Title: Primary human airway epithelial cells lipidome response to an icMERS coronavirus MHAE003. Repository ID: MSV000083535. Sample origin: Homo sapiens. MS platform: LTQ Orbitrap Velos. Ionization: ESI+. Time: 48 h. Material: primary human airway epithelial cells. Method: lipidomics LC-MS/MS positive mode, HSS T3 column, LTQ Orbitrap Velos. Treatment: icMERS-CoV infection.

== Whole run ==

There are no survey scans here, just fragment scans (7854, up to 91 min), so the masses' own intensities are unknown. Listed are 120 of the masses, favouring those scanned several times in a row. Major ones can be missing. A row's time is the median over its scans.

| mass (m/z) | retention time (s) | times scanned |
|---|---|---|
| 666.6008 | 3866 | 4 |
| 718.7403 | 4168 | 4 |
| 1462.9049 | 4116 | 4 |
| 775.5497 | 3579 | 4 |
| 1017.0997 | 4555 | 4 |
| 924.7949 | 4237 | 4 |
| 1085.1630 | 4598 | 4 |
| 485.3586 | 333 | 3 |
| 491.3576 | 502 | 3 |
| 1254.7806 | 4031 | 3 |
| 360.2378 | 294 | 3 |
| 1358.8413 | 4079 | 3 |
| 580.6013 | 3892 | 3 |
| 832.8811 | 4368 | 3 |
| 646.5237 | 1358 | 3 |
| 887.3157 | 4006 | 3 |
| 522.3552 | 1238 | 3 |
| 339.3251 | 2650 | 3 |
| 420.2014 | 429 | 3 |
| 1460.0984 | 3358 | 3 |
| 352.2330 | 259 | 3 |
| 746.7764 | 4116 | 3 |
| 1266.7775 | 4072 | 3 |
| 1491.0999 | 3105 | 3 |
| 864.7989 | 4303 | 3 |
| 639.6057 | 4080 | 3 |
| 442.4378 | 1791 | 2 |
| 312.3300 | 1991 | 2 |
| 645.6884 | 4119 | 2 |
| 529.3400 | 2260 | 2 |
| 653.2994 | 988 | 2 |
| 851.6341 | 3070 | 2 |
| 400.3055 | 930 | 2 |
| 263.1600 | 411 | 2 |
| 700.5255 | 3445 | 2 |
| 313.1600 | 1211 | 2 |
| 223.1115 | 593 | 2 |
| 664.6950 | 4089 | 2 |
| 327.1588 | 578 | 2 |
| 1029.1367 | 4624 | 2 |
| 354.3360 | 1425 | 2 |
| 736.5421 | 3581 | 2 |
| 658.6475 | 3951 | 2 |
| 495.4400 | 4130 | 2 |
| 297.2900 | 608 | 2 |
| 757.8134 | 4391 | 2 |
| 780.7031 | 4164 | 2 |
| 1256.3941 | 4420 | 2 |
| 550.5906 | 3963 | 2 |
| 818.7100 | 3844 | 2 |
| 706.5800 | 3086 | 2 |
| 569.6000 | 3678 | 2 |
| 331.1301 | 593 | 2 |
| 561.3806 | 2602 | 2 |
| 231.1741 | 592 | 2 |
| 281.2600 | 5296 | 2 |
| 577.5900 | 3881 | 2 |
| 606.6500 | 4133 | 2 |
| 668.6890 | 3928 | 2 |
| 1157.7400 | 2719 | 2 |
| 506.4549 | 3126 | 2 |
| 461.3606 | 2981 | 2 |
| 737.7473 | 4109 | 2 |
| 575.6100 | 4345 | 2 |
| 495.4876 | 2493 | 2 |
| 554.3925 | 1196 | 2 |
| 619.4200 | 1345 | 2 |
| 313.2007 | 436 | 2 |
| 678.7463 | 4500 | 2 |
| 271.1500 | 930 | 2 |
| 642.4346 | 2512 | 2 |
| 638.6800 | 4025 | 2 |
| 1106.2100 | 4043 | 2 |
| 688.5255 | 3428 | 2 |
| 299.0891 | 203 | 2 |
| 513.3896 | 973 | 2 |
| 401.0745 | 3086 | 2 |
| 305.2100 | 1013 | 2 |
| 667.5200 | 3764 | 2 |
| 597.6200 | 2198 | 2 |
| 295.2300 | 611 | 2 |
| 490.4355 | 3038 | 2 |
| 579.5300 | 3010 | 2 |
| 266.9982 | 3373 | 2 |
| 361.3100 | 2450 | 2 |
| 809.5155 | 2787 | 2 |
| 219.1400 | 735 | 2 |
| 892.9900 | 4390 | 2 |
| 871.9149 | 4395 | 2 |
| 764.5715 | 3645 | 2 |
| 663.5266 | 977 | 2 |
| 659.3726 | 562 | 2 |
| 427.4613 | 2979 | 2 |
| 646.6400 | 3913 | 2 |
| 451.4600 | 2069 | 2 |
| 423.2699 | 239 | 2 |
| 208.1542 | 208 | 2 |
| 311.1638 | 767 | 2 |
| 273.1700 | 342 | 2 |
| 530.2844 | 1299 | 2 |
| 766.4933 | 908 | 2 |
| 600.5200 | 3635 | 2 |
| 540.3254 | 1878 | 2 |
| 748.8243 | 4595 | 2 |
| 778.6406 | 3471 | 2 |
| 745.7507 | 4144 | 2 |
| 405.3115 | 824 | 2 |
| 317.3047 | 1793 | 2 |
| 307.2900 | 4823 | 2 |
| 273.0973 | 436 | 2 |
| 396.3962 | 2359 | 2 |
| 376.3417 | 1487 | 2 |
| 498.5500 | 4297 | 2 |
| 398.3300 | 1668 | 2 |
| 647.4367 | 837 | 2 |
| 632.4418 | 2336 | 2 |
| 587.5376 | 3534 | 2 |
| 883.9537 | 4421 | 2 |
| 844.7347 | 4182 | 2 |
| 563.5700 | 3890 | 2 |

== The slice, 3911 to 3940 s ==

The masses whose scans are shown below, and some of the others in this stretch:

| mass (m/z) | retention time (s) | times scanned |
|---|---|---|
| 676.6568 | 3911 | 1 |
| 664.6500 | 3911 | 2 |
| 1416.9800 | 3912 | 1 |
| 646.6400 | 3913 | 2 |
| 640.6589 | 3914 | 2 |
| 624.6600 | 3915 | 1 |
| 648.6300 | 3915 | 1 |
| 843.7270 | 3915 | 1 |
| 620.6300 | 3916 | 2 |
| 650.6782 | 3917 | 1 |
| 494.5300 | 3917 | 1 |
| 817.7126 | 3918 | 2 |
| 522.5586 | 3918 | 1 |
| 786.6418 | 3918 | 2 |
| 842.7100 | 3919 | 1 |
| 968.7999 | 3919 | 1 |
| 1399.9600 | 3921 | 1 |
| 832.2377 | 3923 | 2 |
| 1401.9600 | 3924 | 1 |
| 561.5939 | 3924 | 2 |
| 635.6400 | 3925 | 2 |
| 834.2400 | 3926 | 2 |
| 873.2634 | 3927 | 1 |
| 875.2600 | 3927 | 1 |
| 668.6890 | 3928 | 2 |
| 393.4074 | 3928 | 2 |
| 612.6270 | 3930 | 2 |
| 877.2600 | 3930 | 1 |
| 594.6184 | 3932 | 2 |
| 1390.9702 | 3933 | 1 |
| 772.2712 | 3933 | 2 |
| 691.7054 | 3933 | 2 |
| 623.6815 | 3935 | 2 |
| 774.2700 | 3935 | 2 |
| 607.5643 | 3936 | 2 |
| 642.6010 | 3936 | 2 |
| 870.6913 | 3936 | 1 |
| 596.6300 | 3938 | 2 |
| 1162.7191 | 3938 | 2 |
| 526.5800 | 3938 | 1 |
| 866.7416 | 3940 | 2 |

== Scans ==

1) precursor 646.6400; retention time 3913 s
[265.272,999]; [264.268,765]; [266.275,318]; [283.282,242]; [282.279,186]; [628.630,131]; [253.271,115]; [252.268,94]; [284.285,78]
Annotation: Best ion formula, uncertain: C43H82NO2+. The selected precursor is its M+2 isotope peak.

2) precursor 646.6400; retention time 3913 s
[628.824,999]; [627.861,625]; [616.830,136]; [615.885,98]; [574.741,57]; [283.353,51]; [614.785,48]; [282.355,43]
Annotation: Likely inorganic or metal-containing ion. This scan alone may not settle the call.

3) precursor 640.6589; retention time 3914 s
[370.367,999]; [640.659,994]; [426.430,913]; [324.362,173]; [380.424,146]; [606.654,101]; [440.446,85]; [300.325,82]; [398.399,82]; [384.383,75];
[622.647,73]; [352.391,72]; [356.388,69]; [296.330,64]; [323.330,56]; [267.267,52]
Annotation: Best ion formula, uncertain: C41H86NO3+.
Peaks: 267.267 = C18H35O+; 296.330 = C20H42N+; 300.325 = C19H42NO+; 323.330 = C22H43O+; 324.362 = C22H46N+; 352.391 = C24H50N+; 356.388 = C23H50NO+; 370.367 = C23H48NO2+; 380.424 = C26H54N+; 384.383 = C24H50NO2+; 398.399 = C25H52NO2+; 426.430 = C27H56NO2+; 440.446 = C28H58NO2+; 622.647 = C41H84NO2+ (loss of H2O); 640.659 = precursor

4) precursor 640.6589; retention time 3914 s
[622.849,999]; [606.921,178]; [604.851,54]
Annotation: Best ion formula, uncertain: C41H86NO3+. This scan alone may not settle the call. Much of the strong signal is not assigned to this ion.

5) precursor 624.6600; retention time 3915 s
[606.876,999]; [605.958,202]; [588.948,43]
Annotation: Likely inorganic or metal-containing ion. This scan alone may not settle the call.

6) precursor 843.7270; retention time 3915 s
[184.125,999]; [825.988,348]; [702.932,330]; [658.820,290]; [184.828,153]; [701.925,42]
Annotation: Best ion formula, uncertain: C49H100N2O6P+. This scan alone may not settle the call. Much of the strong signal is not assigned to this ion.

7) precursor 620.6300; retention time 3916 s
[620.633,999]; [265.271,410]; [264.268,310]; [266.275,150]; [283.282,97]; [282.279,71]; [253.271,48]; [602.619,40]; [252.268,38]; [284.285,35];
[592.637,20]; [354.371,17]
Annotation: Likely inorganic or metal-containing ion. This scan alone may not settle the call.

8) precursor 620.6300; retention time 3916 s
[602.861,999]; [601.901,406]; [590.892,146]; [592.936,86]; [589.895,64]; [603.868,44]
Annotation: Likely inorganic or metal-containing ion. This scan alone may not settle the call.

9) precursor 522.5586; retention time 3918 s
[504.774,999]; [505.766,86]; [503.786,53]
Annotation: Composition C35H72NO+; not identified further. This scan alone may not settle the call.

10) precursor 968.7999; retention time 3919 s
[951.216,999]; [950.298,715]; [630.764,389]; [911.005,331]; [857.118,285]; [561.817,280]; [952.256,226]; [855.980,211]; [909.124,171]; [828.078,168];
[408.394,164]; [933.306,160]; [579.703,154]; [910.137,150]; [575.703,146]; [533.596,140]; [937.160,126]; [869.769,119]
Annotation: Best ion formula, uncertain: C57H111NO8P+. This scan alone may not settle the call. Much of the strong signal is not assigned to this ion.

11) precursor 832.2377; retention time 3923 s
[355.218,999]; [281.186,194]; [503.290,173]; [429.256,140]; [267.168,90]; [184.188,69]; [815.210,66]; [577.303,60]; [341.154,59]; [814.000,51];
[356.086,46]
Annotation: Likely siloxane background ion. This scan alone may not settle the call.

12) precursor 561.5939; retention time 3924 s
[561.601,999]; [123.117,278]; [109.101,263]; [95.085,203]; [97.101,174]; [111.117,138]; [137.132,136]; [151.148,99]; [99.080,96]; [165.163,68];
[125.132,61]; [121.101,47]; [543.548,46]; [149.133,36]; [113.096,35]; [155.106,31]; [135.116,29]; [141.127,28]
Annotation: Candidate ion formulas, none certain: C39H77O+, score 0.41. Small ions: 165.163 C12H21+, 151.148 C11H19+, 149.133 C11H17+, 137.132 C10H17+, 135.116 C10H15+, 125.132 C9H17+, 123.117 C9H15+, 121.101 C9H13+, 111.117 C8H15+, 109.101 C8H13+, 97.101 C7H13+, 95.085 C7H11+.

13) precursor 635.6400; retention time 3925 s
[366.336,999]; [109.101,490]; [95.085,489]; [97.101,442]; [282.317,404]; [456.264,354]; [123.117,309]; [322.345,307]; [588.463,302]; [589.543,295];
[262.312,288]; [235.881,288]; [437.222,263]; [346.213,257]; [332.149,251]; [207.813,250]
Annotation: Small ions: 123.117 C9H15+, 109.101 C8H13+, 97.101 C7H13+, 95.085 C7H11+.

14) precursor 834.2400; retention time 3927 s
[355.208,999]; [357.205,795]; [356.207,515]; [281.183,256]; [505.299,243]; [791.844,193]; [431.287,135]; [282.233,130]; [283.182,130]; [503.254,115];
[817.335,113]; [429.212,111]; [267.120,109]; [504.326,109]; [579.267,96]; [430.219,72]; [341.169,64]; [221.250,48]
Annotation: Likely siloxane background ion. This scan alone may not settle the call.

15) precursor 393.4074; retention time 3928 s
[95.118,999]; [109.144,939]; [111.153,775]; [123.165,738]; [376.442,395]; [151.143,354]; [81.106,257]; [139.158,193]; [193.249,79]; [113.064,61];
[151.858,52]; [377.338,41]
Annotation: Composition C27H53O+; not identified further. This scan alone may not settle the call. Much of the strong signal is not assigned to this ion.

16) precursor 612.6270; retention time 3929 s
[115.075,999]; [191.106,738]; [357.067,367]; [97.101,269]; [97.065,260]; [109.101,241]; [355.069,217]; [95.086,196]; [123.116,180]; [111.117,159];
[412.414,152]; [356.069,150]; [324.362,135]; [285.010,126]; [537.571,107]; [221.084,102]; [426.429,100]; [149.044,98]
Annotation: Small ions: 123.116 C9H15+, 111.117 C8H15+, 109.101 C8H13+, 97.101 C7H13+, 95.086 C7H11+.

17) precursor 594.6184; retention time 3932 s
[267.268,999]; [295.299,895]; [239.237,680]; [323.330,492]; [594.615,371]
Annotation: Likely inorganic or metal-containing ion. This scan alone may not settle the call.

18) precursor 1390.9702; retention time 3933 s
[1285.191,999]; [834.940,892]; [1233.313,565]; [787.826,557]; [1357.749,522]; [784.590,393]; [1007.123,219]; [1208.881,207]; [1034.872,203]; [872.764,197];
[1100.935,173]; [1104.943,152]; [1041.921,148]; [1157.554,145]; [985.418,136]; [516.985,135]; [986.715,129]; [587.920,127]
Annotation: Best ion formula, uncertain: C75H142NO17P2+. Much of the strong signal is not assigned to this ion.

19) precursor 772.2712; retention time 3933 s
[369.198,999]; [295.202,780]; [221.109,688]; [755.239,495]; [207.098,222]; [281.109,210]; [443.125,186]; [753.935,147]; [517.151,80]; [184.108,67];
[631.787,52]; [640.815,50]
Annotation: Likely siloxane background ion. This scan alone may not settle the call.

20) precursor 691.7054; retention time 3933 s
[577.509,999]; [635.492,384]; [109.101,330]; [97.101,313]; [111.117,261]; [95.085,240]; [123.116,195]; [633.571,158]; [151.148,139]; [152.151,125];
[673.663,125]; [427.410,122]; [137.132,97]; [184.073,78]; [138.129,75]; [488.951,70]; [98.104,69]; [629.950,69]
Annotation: Small ions: 151.148 C11H19+, 137.132 C10H17+, 123.116 C9H15+, 111.117 C8H15+, 109.101 C8H13+, 97.101 C7H13+, 95.085 C7H11+.

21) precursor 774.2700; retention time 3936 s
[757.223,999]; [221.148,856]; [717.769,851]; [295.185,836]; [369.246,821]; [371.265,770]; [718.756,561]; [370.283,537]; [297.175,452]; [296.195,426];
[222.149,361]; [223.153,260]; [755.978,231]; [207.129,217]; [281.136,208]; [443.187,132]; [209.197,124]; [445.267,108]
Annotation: Likely siloxane background ion. This scan alone may not settle the call.

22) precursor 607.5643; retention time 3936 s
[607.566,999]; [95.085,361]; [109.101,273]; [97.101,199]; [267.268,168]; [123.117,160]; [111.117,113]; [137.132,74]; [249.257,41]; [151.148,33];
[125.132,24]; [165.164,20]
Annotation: Composition C39H75O4+; not identified further. Likely class: Glycerolipids.
Peaks: 95.085 = C7H11+; 97.101 = C7H13+; 109.101 = C8H13+; 111.117 = C8H15+; 123.117 = C9H15+; 125.132 = C9H17+; 137.132 = C10H17+; 151.148 = C11H19+; 165.164 = C12H21+; 249.257 = C18H33+; 267.268 = C18H35O+; 607.566 = precursor

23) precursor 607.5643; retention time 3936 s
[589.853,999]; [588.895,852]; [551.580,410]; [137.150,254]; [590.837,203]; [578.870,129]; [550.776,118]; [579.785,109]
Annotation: Composition C39H75O4+; not identified further. This scan alone may not settle the call.

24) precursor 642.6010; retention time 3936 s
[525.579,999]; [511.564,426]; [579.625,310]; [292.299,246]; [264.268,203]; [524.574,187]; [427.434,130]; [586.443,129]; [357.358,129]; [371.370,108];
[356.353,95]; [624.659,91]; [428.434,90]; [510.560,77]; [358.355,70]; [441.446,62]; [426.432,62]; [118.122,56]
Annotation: Best ion formula, uncertain: C39H80NO5+.

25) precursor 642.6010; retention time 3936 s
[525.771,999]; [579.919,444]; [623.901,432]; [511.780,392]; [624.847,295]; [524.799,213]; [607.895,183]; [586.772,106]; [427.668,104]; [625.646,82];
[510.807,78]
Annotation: Best ion formula, uncertain: C39H80NO5+. Much of the strong signal is not assigned to this ion.

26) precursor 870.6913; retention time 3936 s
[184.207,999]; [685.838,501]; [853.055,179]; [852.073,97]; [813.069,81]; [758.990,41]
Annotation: Best ion formula, uncertain: C50H97NO8P+.
Peaks: 184.207 = C12H26N+

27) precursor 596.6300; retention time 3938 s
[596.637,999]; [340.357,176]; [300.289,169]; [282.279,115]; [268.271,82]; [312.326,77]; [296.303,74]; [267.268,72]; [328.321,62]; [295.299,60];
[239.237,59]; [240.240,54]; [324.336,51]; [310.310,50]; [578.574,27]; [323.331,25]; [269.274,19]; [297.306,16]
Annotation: Likely inorganic or metal-containing ion. This scan alone may not settle the call.

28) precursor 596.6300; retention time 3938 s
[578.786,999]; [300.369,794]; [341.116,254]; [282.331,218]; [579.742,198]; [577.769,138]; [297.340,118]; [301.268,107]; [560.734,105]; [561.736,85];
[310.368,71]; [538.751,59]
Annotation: Likely inorganic or metal-containing ion. This scan alone may not settle the call.

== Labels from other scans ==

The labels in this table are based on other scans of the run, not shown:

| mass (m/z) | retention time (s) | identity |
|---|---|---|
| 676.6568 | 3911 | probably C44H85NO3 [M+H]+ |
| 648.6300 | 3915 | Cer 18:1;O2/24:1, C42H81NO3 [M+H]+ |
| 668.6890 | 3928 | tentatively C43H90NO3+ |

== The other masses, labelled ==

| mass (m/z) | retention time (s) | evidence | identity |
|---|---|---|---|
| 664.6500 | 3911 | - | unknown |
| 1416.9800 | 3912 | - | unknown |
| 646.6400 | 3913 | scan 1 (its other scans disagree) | perhaps an isotope peak of C43H82NO2+ |
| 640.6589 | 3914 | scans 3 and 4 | tentatively C41H86NO3+ |
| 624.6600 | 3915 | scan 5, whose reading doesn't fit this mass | unknown |
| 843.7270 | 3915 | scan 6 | tentatively C49H100N2O6P+ (the spectrum may be mixed) |
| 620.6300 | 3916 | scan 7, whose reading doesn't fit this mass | unknown |
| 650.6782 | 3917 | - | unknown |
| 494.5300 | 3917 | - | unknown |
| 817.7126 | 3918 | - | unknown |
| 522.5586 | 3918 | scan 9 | probably C35H72NO+ |
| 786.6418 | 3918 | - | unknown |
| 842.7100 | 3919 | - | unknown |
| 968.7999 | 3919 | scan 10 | tentatively C57H111NO8P+ (the spectrum may be mixed) |
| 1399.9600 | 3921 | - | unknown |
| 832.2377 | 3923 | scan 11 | probably a siloxane background ion |
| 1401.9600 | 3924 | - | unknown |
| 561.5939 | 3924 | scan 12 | unknown |
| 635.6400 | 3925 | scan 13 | unknown |
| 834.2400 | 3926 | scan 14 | probably a siloxane background ion |
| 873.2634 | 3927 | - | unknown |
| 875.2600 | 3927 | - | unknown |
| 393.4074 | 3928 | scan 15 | probably C27H53O+ (the spectrum may be mixed) |
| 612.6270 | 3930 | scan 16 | unknown |
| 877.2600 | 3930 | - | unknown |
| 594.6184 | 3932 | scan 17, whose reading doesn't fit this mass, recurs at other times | unknown (perhaps background, or a peak's tail) |
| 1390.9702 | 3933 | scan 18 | tentatively C75H142NO17P2+ (the spectrum may be mixed) |
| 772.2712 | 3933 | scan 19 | probably a siloxane background ion |
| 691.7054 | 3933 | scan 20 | unknown |
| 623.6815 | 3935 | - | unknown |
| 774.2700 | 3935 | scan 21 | probably a siloxane background ion |
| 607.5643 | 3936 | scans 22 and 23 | C39H75O4+ |
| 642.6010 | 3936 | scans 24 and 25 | tentatively C39H80NO5+ |
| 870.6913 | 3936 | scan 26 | tentatively C50H97NO8P+ |
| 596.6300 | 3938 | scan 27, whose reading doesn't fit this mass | unknown |
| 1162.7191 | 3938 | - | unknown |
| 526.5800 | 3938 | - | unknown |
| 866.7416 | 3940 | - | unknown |